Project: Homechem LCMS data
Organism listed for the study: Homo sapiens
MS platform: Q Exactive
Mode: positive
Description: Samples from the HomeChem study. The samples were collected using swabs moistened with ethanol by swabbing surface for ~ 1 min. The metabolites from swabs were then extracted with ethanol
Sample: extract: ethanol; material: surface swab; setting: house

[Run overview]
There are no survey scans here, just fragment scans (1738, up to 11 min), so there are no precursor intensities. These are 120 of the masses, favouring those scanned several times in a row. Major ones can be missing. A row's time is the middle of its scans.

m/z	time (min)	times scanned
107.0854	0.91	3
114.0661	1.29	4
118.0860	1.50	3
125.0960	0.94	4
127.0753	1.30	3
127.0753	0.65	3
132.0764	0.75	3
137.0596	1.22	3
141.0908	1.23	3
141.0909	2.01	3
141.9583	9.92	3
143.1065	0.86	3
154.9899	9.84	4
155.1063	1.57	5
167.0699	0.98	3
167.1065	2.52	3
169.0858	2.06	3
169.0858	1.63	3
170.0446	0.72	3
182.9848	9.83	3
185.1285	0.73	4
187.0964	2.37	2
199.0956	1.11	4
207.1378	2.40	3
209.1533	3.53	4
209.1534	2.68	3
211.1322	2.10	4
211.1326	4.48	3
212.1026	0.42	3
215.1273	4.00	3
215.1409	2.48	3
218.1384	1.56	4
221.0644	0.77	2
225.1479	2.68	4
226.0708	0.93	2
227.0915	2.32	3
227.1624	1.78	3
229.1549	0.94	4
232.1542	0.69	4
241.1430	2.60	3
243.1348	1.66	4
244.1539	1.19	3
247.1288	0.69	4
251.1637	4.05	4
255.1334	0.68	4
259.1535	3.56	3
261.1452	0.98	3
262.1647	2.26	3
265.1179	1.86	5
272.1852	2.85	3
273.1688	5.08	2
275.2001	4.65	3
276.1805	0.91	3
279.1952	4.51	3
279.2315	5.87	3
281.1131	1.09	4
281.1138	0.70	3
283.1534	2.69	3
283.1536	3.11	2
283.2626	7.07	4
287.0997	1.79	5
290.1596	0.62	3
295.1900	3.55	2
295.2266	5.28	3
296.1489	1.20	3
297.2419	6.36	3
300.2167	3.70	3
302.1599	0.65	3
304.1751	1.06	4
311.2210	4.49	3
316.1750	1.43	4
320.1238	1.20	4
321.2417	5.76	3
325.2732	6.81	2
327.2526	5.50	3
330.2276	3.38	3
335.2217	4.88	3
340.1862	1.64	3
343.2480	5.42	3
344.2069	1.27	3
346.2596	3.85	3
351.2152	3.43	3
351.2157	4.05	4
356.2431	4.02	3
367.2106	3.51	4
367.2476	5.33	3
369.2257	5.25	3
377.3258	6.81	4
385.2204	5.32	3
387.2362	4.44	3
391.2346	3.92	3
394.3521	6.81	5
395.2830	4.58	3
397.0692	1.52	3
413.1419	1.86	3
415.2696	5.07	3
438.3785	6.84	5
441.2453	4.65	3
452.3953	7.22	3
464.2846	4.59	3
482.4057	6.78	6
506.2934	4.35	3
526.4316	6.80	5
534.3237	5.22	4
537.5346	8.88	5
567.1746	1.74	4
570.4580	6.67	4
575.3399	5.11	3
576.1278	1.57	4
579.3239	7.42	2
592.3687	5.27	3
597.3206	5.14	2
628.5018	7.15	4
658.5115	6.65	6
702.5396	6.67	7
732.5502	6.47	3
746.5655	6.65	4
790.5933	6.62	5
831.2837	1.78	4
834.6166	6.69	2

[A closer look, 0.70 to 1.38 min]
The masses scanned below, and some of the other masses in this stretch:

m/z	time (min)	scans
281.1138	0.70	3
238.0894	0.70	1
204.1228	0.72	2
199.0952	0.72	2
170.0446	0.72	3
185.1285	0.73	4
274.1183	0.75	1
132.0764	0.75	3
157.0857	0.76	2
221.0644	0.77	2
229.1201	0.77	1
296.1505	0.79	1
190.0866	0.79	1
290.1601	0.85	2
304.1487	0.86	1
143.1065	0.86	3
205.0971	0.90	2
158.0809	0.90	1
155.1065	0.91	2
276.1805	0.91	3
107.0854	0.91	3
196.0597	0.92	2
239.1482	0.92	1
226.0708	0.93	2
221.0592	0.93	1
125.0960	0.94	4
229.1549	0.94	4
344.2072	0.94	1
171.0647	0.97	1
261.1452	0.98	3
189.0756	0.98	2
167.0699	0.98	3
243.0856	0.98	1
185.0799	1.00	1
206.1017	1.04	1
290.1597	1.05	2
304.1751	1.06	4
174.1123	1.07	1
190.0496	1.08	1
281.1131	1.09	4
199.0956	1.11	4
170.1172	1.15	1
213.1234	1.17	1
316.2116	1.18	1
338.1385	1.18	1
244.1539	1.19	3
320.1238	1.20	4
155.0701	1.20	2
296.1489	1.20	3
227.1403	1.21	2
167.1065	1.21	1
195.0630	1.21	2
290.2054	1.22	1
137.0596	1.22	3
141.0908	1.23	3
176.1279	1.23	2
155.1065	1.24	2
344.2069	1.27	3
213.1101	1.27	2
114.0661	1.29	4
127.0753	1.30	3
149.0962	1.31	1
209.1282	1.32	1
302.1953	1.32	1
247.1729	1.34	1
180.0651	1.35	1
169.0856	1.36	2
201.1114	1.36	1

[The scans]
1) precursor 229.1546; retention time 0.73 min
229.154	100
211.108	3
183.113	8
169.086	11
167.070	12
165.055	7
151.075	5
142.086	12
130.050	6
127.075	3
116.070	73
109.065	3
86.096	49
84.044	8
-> C11H21N2O3+; most likely C11H20N2O3 as [M+H]+. No structure assigned. (p = 0.97). Likely class: Carboxylic acids and derivatives.
Structure candidates for C11H20N2O3 [M+H]+, most likely first: Leucylproline, CC(C)CC(N)C(=O)N1CCCC1C(=O)O (8%) | H-Ile-Pro-OH, CCC(C)C(N)C(=O)N1CCCC1C(=O)O (7%) | something else (85%)
Assigned peaks: m/z 229.154 C11H21N2O3+ (precursor) | m/z 183.113 C9H15N2O2+ (C2H6O lost) | m/z 169.086 C9H13O3+ (C2H8N2 lost) | m/z 151.075 C9H11O2+ | m/z 142.086 C7H12NO2+ (C4H9NO lost) | m/z 130.050 C5H8NO3+ (C6H13N lost) | m/z 127.075 C7H11O2+ | m/z 116.070 C5H10NO2+ | m/z 109.065 C7H9O+ | m/z 86.096 C5H12N+ | m/z 84.044 C4H6NO+

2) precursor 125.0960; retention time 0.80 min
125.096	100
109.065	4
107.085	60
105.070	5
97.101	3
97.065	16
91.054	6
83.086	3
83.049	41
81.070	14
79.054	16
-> Composition C8H13O+; not identified further. (p = 1.00). Likely class: Organooxygen compounds.
Assigned peaks: m/z 109.065 C7H9O+ (CH4 lost) | m/z 107.085 C8H11+ (H2O lost) | m/z 97.101 C7H13+ (CO lost) | m/z 97.065 C6H9O+ (C2H4 lost) | m/z 91.054 C7H7+ | m/z 83.086 C6H11+ (C2H2O lost) | m/z 83.049 C5H7O+ (C3H6 lost) | m/z 81.070 C6H9+ (C2H4O lost) | m/z 79.054 C6H7+ (C2H6O lost)

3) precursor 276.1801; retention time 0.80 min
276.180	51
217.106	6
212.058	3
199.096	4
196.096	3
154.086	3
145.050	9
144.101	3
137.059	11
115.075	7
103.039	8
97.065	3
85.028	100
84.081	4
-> Fragments are those of a acylcarnitine. Mass fits CAR 6:0;O, C13H25NO5, as [M+H]+. Only the carbons, unsaturation and extra oxygens of the chain are known.
Assigned peaks: m/z 276.180 C13H26NO5+ (precursor) | m/z 217.106 C10H17O5+ (C3H9N lost) | m/z 199.096 C10H15O4+ | m/z 145.050 C6H9O4+ | m/z 137.059 C8H9O2+ | m/z 115.075 C6H11O2+ | m/z 103.039 C4H7O3+ | m/z 85.028 C4H5O2+

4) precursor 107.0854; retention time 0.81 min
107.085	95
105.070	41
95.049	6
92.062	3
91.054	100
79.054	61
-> Composition C8H11+; not identified further. (p = 1.00).
Structure candidates for C8H12O [M+H-H2O]+, most likely first: 2,5-dimethylcyclohexa-2,4-dien-1-ol, CC1=CC=C(C)C(O)C1 (7%) | 1,5-dimethylcyclohexa-2,4-dien-1-ol, CC1=CC=CC(C)(O)C1 (6%) | 1,4-dimethylcyclohexa-2,4-dien-1-ol, CC1=CCC(C)(O)C=C1 (5%) | something else (82%)
Assigned peaks: m/z 107.085 C8H11+ (precursor) | m/z 91.054 C7H7+ (CH4 lost) | m/z 79.054 C6H7+ (C2H4 lost)

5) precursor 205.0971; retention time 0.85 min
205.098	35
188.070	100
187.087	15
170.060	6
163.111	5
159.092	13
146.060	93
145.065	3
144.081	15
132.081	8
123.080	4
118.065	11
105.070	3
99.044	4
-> [M+H]+, C11H12N2O2, NC(Cc1c[nH]c2ccccc12)C(=O)O, Tryptophan [level 2] The spectrum does not separate it from O=C(O)CNCc1c[nH]c2ccccc12.
Assigned peaks: m/z 205.098 C11H13N2O2+ (precursor) | m/z 188.070 C11H10NO2+ (NH3 lost) | m/z 170.060 C11H8NO+ (H2O + NH3 lost) | m/z 159.092 C10H11N2+ (CH2O2 lost) | m/z 146.060 C9H8NO+ (C2H5NO lost) | m/z 144.081 C10H10N+ (CH3NO2 lost) | m/z 132.081 C9H10N+ (C2H3NO2 lost) | m/z 118.065 C8H8N+ (C3H5NO2 lost)

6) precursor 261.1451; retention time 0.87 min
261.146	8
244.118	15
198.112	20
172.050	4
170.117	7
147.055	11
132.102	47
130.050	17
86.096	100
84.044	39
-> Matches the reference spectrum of gamma-Glutamylleucine. Formula C11H20N2O5, ion [M+H]+, structure CC(C)CC(N=C(O)CCC(N)C(=O)O)C(=O)O. A positional isomer or stereoisomer could give the same spectrum. Class: Carboxylic acids and derivatives.
Assigned peaks: m/z 261.146 C11H21N2O5+ (precursor) | m/z 244.118 C11H18NO5+ (NH3 lost) | m/z 198.112 C10H16NO3+ (CH5NO2 lost) | m/z 170.117 C9H16NO2+ (C2H5NO3 lost) | m/z 132.102 C6H14NO2+ | m/z 130.050 C5H8NO3+ | m/z 86.096 C5H12N+ | m/z 84.044 C4H6NO+

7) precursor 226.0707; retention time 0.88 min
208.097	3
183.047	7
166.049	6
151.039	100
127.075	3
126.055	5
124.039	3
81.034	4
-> Composition C10H12NO5+; not identified further. (p = 0.99). Likely class: Carboxylic acids and derivatives.
Assigned peaks: m/z 166.049 C8H8NO3+ (C2H4O2 lost) | m/z 151.039 C8H7O3+ (C2H5NO2 lost) | m/z 126.055 C6H8NO2+

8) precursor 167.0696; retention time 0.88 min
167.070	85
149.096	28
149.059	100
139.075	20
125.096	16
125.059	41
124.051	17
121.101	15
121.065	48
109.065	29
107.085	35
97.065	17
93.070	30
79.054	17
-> C9H11O3+; most likely C9H10O3 as [M+H]+. No structure assigned. (p = 0.81).
Assigned peaks: m/z 167.070 C9H11O3+ (precursor) | m/z 149.059 C9H9O2+ (H2O lost) | m/z 139.075 C8H11O2+ (CO lost) | m/z 125.059 C7H9O2+ (C2H2O lost) | m/z 121.065 C8H9O+ (CH2O2 lost) | m/z 109.065 C7H9O+ (C2H2O2 lost) | m/z 97.065 C6H9O+ (C3H2O2 lost) | m/z 93.070 C7H9+ (C2H2O3 lost) | m/z 79.054 C6H7+ (C3H4O3 lost)

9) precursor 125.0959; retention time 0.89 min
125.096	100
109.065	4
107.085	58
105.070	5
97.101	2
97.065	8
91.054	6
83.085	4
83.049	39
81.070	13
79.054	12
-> Composition C8H13O+; not identified further. (p = 1.00). Likely class: Organooxygen compounds.
Assigned peaks: m/z 109.065 C7H9O+ (CH4 lost) | m/z 107.085 C8H11+ (H2O lost) | m/z 97.101 C7H13+ (CO lost) | m/z 97.065 C6H9O+ (C2H4 lost) | m/z 91.054 C7H7+ | m/z 83.085 C6H11+ (C2H2O lost) | m/z 83.049 C5H7O+ (C3H6 lost) | m/z 81.070 C6H9+ (C2H4O lost) | m/z 79.054 C6H7+ (C2H6O lost)

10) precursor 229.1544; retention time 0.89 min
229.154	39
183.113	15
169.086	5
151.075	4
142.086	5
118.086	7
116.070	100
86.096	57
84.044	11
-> C11H21N2O3+; most likely C11H20N2O3 as [M+H]+. No structure assigned. (p = 0.94). Likely class: Carboxylic acids and derivatives.
Structure candidates for C11H20N2O3 [M+H]+, most likely first: Leucylproline, CC(C)CC(N)C(=O)N1CCCC1C(=O)O (7%) | H-Ile-Pro-OH, CCC(C)C(N)C(=O)N1CCCC1C(=O)O (4%) | something else (89%)
Assigned peaks: m/z 229.154 C11H21N2O3+ (precursor) | m/z 183.113 C9H15N2O2+ (C2H6O lost) | m/z 169.086 C9H13O3+ (C2H8N2 lost) | m/z 142.086 C7H12NO2+ (C4H9NO lost) | m/z 118.086 C5H12NO2+ | m/z 116.070 C5H10NO2+ | m/z 86.096 C5H12N+ | m/z 84.044 C4H6NO+

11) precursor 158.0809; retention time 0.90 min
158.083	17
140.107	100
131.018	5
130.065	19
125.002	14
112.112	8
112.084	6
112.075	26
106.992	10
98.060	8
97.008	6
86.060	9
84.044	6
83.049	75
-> C7H12NO3+; most likely C7H11NO3 as [M+H]+. No structure assigned.

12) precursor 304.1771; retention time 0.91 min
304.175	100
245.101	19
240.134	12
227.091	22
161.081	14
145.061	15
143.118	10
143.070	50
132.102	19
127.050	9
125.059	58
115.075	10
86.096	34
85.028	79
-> Tentatively the lipid CAR 7:1;O2 (C14H25NO6, [M+H]+). (p = 0.67).
Assigned peaks: m/z 304.175 C14H26NO6+ (precursor) | m/z 245.101 C11H17O6+ (C3H9N lost) | m/z 227.091 C11H15O5+ | m/z 161.081 C7H13O4+ | m/z 143.070 C7H11O3+ | m/z 132.102 C6H14NO2+ | m/z 125.059 C7H9O2+ | m/z 115.075 C6H11O2+ | m/z 86.096 C5H12N+ | m/z 85.028 C4H5O2+

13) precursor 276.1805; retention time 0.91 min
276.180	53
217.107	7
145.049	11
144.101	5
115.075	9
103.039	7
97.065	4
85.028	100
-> Lipid: CAR 6:0;O (C13H25NO5, [M+H]+).
Assigned peaks: m/z 276.180 C13H26NO5+ (precursor) | m/z 217.107 C10H17O5+ (C3H9N lost) | m/z 145.049 C6H9O4+ | m/z 144.101 C7H14NO2+ | m/z 115.075 C6H11O2+ | m/z 103.039 C4H7O3+ | m/z 85.028 C4H5O2+

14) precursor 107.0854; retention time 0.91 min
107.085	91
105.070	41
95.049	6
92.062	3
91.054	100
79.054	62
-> Composition C8H11+; not identified further. (p = 1.00).
Structure candidates for C8H12O [M+H-H2O]+, most likely first: 2,5-dimethylcyclohexa-2,4-dien-1-ol, CC1=CC=C(C)C(O)C1 (7%) | 1,5-dimethylcyclohexa-2,4-dien-1-ol, CC1=CC=CC(C)(O)C1 (6%) | 1,4-dimethylcyclohexa-2,4-dien-1-ol, CC1=CCC(C)(O)C=C1 (5%) | something else (82%)
Assigned peaks: m/z 107.085 C8H11+ (precursor) | m/z 91.054 C7H7+ (CH4 lost) | m/z 79.054 C6H7+ (C2H4 lost)

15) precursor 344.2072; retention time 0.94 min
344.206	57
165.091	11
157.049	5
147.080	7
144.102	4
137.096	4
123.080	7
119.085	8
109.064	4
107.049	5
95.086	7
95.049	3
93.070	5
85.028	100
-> Fragments are those of a acylcarnitine. Mass fits CAR 10:2;O2, C17H29NO6, as [M+H]+.
Assigned peaks: m/z 344.206 C17H30NO6+ (precursor) | m/z 165.091 C10H13O2+ | m/z 157.049 C7H9O4+ | m/z 147.080 C10H11O+ | m/z 123.080 C8H11O+ | m/z 119.085 C9H11+ | m/z 107.049 C7H7O+ | m/z 95.086 C7H11+ | m/z 93.070 C7H9+ | m/z 85.028 C4H5O2+

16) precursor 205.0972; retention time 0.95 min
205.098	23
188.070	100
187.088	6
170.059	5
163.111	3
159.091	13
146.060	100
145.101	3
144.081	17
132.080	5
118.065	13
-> Tryptophan, C11H12N2O2, [M+H]+, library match (level 2). SMILES NC(Cc1c[nH]c2ccccc12)C(=O)O The isomer O=C(O)CNCc1c[nH]c2ccccc12 fits about as well.
Assigned peaks: m/z 205.098 C11H13N2O2+ (precursor) | m/z 188.070 C11H10NO2+ (NH3 lost) | m/z 170.059 C11H8NO+ (H2O + NH3 lost) | m/z 159.091 C10H11N2+ (CH2O2 lost) | m/z 146.060 C9H8NO+ (C2H5NO lost) | m/z 144.081 C10H10N+ (CH3NO2 lost) | m/z 132.080 C9H10N+ (C2H3NO2 lost) | m/z 118.065 C8H8N+ (C3H5NO2 lost)

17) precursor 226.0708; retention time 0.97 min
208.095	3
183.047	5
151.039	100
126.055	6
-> Composition C10H12NO5+; not identified further. (p = 0.99). Likely class: Carboxylic acids and derivatives.
Assigned peaks: m/z 151.039 C8H7O3+ (C2H5NO2 lost) | m/z 126.055 C6H8NO2+

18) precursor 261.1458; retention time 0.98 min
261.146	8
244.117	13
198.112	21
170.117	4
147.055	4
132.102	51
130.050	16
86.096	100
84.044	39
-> Level 2: gamma-Glutamylleucine | C11H20N2O5 | [M+H]+ | C(=O)(O)C(N)CCC(O)=NC(CC(C)C)C(=O)O Stereochemistry is not determined. Belongs to Carboxylic acids and derivatives.
Assigned peaks: m/z 261.146 C11H21N2O5+ (precursor) | m/z 244.117 C11H18NO5+ (NH3 lost) | m/z 198.112 C10H16NO3+ (CH5NO2 lost) | m/z 170.117 C9H16NO2+ (C2H5NO3 lost) | m/z 132.102 C6H14NO2+ | m/z 130.050 C5H8NO3+ | m/z 86.096 C5H12N+ | m/z 84.044 C4H6NO+

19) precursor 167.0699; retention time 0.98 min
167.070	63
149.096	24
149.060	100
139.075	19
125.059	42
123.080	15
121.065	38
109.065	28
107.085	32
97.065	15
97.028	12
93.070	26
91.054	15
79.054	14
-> C9H11O3+; most likely C9H10O3 as [M+H]+. No structure assigned. (p = 0.81).
Assigned peaks: m/z 167.070 C9H11O3+ (precursor) | m/z 149.060 C9H9O2+ (H2O lost) | m/z 139.075 C8H11O2+ (CO lost) | m/z 125.059 C7H9O2+ (C2H2O lost) | m/z 123.080 C8H11O+ (CO2 lost) | m/z 121.065 C8H9O+ (CH2O2 lost) | m/z 109.065 C7H9O+ (C2H2O2 lost) | m/z 97.065 C6H9O+ (C3H2O2 lost) | m/z 97.028 C5H5O2+ (C4H6O lost) | m/z 93.070 C7H9+ (C2H2O3 lost) | m/z 91.054 C7H7+ (C2H4O3 lost) | m/z 79.054 C6H7+ (C3H4O3 lost)

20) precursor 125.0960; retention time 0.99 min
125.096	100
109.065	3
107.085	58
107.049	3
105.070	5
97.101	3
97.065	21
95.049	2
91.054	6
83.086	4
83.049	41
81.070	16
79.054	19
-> Composition C8H13O+; not identified further. (p = 1.00). Likely class: Organooxygen compounds.
Assigned peaks: m/z 109.065 C7H9O+ (CH4 lost) | m/z 107.085 C8H11+ (H2O lost) | m/z 97.101 C7H13+ (CO lost) | m/z 97.065 C6H9O+ (C2H4 lost) | m/z 91.054 C7H7+ | m/z 83.086 C6H11+ (C2H2O lost) | m/z 83.049 C5H7O+ (C3H6 lost) | m/z 81.070 C6H9+ (C2H4O lost) | m/z 79.054 C6H7+ (C2H6O lost)

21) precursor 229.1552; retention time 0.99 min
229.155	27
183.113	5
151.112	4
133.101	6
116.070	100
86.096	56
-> C11H21N2O3+; most likely C11H20N2O3 as [M+H]+. No structure assigned. (p = 0.97). Likely class: Carboxylic acids and derivatives.
Structure candidates for C11H20N2O3 [M+H]+, most likely first: H-Ile-Pro-OH, CCC(C)C(N)C(=O)N1CCCC1C(=O)O (18%) | Leucylproline, CC(C)CC(N)C(=O)N1CCCC1C(=O)O (14%) | something else (68%)
Assigned peaks: m/z 229.155 C11H21N2O3+ (precursor) | m/z 183.113 C9H15N2O2+ (C2H6O lost) | m/z 151.112 C10H15O+ (CH6N2O2 lost) | m/z 133.101 C10H13+ | m/z 116.070 C5H10NO2+ | m/z 86.096 C5H12N+

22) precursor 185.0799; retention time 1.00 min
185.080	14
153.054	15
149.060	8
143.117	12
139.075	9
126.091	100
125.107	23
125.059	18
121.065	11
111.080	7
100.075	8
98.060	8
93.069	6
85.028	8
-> C9H13O4+; most likely C9H12O4 as [M+H]+. No structure assigned. Much of the strong signal is not assigned to this ion.

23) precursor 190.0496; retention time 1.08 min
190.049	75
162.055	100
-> C10H8NO3+; most likely C10H7NO3 as [M+H]+. No structure assigned. (p = 0.97).
Structure candidates for C10H7NO3 [M+H]+, most likely first: Kynurenic acid, O=C(O)c1cc(=O)c2ccccc2[nH]1 (48%) | (8-hydroxyquinolin-2-yl) formate, O=COc1ccc2cccc(O)c2n1 (8%) | (4-oxo-1H-quinolin-2-yl) formate, O=COc1cc(=O)c2ccccc2[nH]1 (3%) | something else (41%)
Assigned peaks: m/z 190.049 C10H8NO3+ (precursor) | m/z 162.055 C9H8NO2+ (CO lost)

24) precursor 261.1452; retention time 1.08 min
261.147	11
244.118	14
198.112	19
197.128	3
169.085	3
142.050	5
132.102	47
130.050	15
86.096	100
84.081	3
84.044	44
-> gamma-Glutamylleucine, C11H20N2O5, [M+H]+, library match (level 2). SMILES CC(C)CC(N=C(O)CCC(N)C(=O)O)C(=O)O No standard was run, so an isomer is possible.
Assigned peaks: m/z 244.118 C11H18NO5+ (NH3 lost) | m/z 198.112 C10H16NO3+ (CH5NO2 lost) | m/z 169.085 C9H13O3+ (C2H8N2O2 lost) | m/z 142.050 C6H8NO3+ | m/z 132.102 C6H14NO2+ | m/z 130.050 C5H8NO3+ | m/z 86.096 C5H12N+ | m/z 84.044 C4H6NO+

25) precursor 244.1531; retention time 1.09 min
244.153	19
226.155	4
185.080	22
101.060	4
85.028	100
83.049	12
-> [M]+ of CAR 5:1, C12H22NO4; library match, given at the level the spectrum supports.
Assigned peaks: m/z 244.153 C12H22NO4+ (precursor) | m/z 185.080 C9H13O4+ (C3H9N lost) | m/z 101.060 C5H9O2+ | m/z 85.028 C4H5O2+ | m/z 83.049 C5H7O+

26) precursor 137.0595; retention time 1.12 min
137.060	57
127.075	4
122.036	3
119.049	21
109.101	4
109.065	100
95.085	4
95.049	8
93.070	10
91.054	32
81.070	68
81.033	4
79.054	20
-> Composition C8H9O2+; not identified further. (p = 1.00).
Assigned peaks: m/z 137.060 C8H9O2+ (precursor) | m/z 119.049 C8H7O+ (H2O lost) | m/z 109.065 C7H9O+ (CO lost) | m/z 95.049 C6H7O+ (C2H2O lost) | m/z 93.070 C7H9+ (CO2 lost) | m/z 91.054 C7H7+ (CH2O2 lost) | m/z 81.070 C6H9+ (C2O2 lost) | m/z 79.054 C6H7+ (C2H2O2 lost)

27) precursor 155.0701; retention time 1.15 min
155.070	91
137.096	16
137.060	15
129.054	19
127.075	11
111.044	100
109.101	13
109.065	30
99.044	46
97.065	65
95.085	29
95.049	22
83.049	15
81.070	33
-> Composition C8H11O3+; not identified further. (p = 1.00).
Assigned peaks: m/z 155.070 C8H11O3+ (precursor) | m/z 137.060 C8H9O2+ (H2O lost) | m/z 129.054 C6H9O3+ (C2H2 lost) | m/z 127.075 C7H11O2+ (CO lost) | m/z 111.044 C6H7O2+ (C2H4O lost) | m/z 109.065 C7H9O+ (CH2O2 lost) | m/z 99.044 C5H7O2+ (C3H4O lost) | m/z 97.065 C6H9O+ (C2H2O2 lost) | m/z 95.049 C6H7O+ (C2H4O2 lost) | m/z 83.049 C5H7O+ (C3H4O2 lost) | m/z 81.070 C6H9+ (C2H2O3 lost)

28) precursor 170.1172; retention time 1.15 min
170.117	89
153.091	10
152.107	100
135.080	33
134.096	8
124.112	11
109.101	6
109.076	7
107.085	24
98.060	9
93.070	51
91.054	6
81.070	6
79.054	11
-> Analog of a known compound (NCC1(CC(=O)O)CC2CCC2C1); mass difference -14.0157, -CH2. Ion C9H16NO2+, neutral C9H15NO2. Treat the relationship as a lead only.
Assigned peaks: m/z 170.117 C9H16NO2+ (precursor) | m/z 153.091 C9H13O2+ (NH3 lost) | m/z 152.107 C9H14NO+ (H2O lost) | m/z 134.096 C9H12N+ (2 H2O lost) | m/z 107.085 C8H11+ (CH5NO2 lost) | m/z 93.070 C7H9+ (C2H7NO2 lost) | m/z 91.054 C7H7+ | m/z 81.070 C6H9+ (C3H7NO2 lost) | m/z 79.054 C6H7+ (C3H9NO2 lost)

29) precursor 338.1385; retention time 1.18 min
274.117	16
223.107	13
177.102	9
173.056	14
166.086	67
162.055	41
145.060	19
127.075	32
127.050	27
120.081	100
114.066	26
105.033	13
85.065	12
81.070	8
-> Tentative formulas, best first: C12H24N3O6S+ 0.08. By mass alone: 173.056 C6H9N2O4+, 145.060 C5H9N2O3+, 127.075 C7H11O2+, 127.050 C5H7N2O2+, 120.081 C8H10N+, 114.066 C4H8N3O+, 85.065 C5H9O+, 81.070 C6H9+.

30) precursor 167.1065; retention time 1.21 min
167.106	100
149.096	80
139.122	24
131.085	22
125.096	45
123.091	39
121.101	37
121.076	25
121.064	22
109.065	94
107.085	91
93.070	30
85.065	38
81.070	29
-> Composition C10H15O2+; not identified further. (p = 1.00).
Assigned peaks: m/z 167.106 C10H15O2+ (precursor) | m/z 149.096 C10H13O+ (H2O lost) | m/z 131.085 C10H11+ (2 H2O lost) | m/z 121.101 C9H13+ (CH2O2 lost) | m/z 121.064 C8H9O+ (C2H6O lost) | m/z 109.065 C7H9O+ (C3H6O lost) | m/z 107.085 C8H11+ (C2H4O2 lost) | m/z 93.070 C7H9+ (C3H6O2 lost) | m/z 85.065 C5H9O+ (C5H6O lost) | m/z 81.070 C6H9+ (C4H6O2 lost)

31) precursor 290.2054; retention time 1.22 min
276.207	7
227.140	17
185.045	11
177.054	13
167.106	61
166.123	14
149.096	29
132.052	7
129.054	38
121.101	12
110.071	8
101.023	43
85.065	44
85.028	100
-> By mass alone: 129.054 C6H9O3+, 101.023 C4H5O3+, 85.065 C5H9O+, 85.028 C4H5O2+.

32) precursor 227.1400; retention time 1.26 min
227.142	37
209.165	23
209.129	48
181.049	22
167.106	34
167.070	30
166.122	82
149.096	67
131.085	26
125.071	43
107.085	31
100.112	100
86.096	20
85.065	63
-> C11H19N2O3+; most likely C11H18N2O3 as [M+H]+. No structure assigned. (p = 0.83).
Assigned peaks: m/z 167.106 C10H15O2+ (CH4N2O lost) | m/z 167.070 C9H11O3+ (C2H8N2 lost) | m/z 166.122 C10H16NO+ (CH3NO2 lost) | m/z 149.096 C10H13O+ (CH6N2O2 lost) | m/z 131.085 C10H11+ | m/z 125.071 C6H9N2O+ | m/z 107.085 C8H11+ | m/z 100.112 C6H14N+ | m/z 86.096 C5H12N+ | m/z 85.065 C5H9O+

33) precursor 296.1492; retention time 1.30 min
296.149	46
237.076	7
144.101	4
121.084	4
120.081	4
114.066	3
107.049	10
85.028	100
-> Composition C15H22NO5+; not identified further. (p = 1.00). Likely class: Fatty Acyls.
Assigned peaks: m/z 296.149 C15H22NO5+ (precursor) | m/z 237.076 C12H13O5+ (C3H9N lost) | m/z 144.101 C7H14NO2+ | m/z 120.081 C8H10N+ | m/z 107.049 C7H7O+ | m/z 85.028 C4H5O2+

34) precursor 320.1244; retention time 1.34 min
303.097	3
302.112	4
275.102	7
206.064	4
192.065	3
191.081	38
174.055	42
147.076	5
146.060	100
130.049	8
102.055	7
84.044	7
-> C15H18N3O5+; most likely C15H17N3O5 as [M+H]+. No structure assigned. (p = 0.98).
Structure candidates for C15H17N3O5 [M+H]+, most likely first: NC(=O)CCC(NC(=O)CC1C(=O)Nc2ccccc21)C(=O)O (in silico) (15%) | something else (85%)
Assigned peaks: m/z 275.102 C14H15N2O4+ (CH3NO lost) | m/z 191.081 C10H11N2O2+ | m/z 174.055 C10H8NO2+ | m/z 147.076 C5H11N2O3+ | m/z 146.060 C9H8NO+ | m/z 130.049 C5H8NO3+ | m/z 102.055 C4H8NO2+ | m/z 84.044 C4H6NO+

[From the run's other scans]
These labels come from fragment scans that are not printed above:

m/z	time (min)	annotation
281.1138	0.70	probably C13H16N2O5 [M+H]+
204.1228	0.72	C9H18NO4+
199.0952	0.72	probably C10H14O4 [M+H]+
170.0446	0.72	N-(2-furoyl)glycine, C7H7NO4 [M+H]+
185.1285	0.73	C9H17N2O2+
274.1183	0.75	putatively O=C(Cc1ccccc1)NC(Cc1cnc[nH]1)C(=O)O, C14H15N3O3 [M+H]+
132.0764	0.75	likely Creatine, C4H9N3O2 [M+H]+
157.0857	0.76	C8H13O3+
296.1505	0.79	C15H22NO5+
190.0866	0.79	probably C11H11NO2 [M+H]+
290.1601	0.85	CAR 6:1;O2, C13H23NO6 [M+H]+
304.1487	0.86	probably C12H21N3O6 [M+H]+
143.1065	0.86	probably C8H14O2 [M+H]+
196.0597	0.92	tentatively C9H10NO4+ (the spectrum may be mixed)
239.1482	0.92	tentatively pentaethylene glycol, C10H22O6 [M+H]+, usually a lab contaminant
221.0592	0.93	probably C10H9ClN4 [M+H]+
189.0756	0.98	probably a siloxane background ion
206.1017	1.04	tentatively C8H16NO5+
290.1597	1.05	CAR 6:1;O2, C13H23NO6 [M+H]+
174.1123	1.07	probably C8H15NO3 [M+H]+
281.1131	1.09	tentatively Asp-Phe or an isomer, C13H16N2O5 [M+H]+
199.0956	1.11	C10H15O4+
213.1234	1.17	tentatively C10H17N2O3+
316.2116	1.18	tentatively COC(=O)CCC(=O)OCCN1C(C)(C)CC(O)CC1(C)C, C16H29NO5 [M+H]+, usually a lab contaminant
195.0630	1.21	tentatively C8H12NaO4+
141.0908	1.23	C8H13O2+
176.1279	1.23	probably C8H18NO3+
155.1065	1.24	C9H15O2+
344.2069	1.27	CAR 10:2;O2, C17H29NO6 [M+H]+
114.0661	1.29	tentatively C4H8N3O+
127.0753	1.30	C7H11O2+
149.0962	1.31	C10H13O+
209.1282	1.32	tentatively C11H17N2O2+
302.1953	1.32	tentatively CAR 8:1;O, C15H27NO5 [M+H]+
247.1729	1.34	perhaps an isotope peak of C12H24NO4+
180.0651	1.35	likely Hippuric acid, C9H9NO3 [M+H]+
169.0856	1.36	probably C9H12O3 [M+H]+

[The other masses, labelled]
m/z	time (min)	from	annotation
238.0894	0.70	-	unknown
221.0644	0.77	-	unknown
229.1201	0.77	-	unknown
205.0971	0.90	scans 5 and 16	putatively Tryptophan or an isomer, C11H12N2O2 [M+H]+
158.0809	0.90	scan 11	probably C7H11NO3 [M+H]+
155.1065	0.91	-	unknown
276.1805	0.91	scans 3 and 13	CAR 6:0;O, C13H25NO5 [M+H]+
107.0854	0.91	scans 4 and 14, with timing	probably [M+H-2H2O]+ of the molecule that gives 143.1065 (C8H14O2)
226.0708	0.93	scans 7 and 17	C10H12NO5+
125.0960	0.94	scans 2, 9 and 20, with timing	probably [M+H-H2O]+ of the molecule that gives 143.1065 (C8H14O2)
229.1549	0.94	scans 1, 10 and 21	probably C11H20N2O3 [M+H]+
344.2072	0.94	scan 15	CAR 10:2;O2, C17H29NO6 [M+H]+
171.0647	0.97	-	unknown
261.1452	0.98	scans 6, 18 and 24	putatively gamma-Glutamylleucine or an isomer, C11H20N2O5 [M+H]+
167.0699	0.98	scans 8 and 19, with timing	probably [M+H-H2O]+ of the molecule that gives 185.0799 (C9H12O4)
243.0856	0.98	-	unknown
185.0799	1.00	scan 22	probably C9H12O4 [M+H]+ (the spectrum may be mixed)
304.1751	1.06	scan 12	tentatively CAR 7:1;O2, C14H25NO6 [M+H]+
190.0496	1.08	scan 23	probably C10H7NO3 [M+H]+
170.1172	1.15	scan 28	C9H16NO2+
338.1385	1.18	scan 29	unknown
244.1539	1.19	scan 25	putatively CAR 5:1, C12H22NO4 [M]+
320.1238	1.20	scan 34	probably C15H17N3O5 [M+H]+
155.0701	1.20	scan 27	C8H11O3+
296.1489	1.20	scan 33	C15H22NO5+
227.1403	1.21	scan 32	probably C11H18N2O3 [M+H]+
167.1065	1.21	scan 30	C10H15O2+
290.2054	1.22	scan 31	unknown
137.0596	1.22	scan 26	C8H9O2+
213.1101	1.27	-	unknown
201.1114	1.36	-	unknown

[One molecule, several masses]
- At 0.86 min, 3 masses probably come from one molecule, C8H14O2: 143.1065 [M+H]+, 125.0960 [M+H-H2O]+ and 107.0854 [M+H-2H2O]+.
- At 1.00 min, 2 masses probably come from one molecule, C9H12O4: 185.0799 [M+H]+ and 167.0699 [M+H-H2O]+.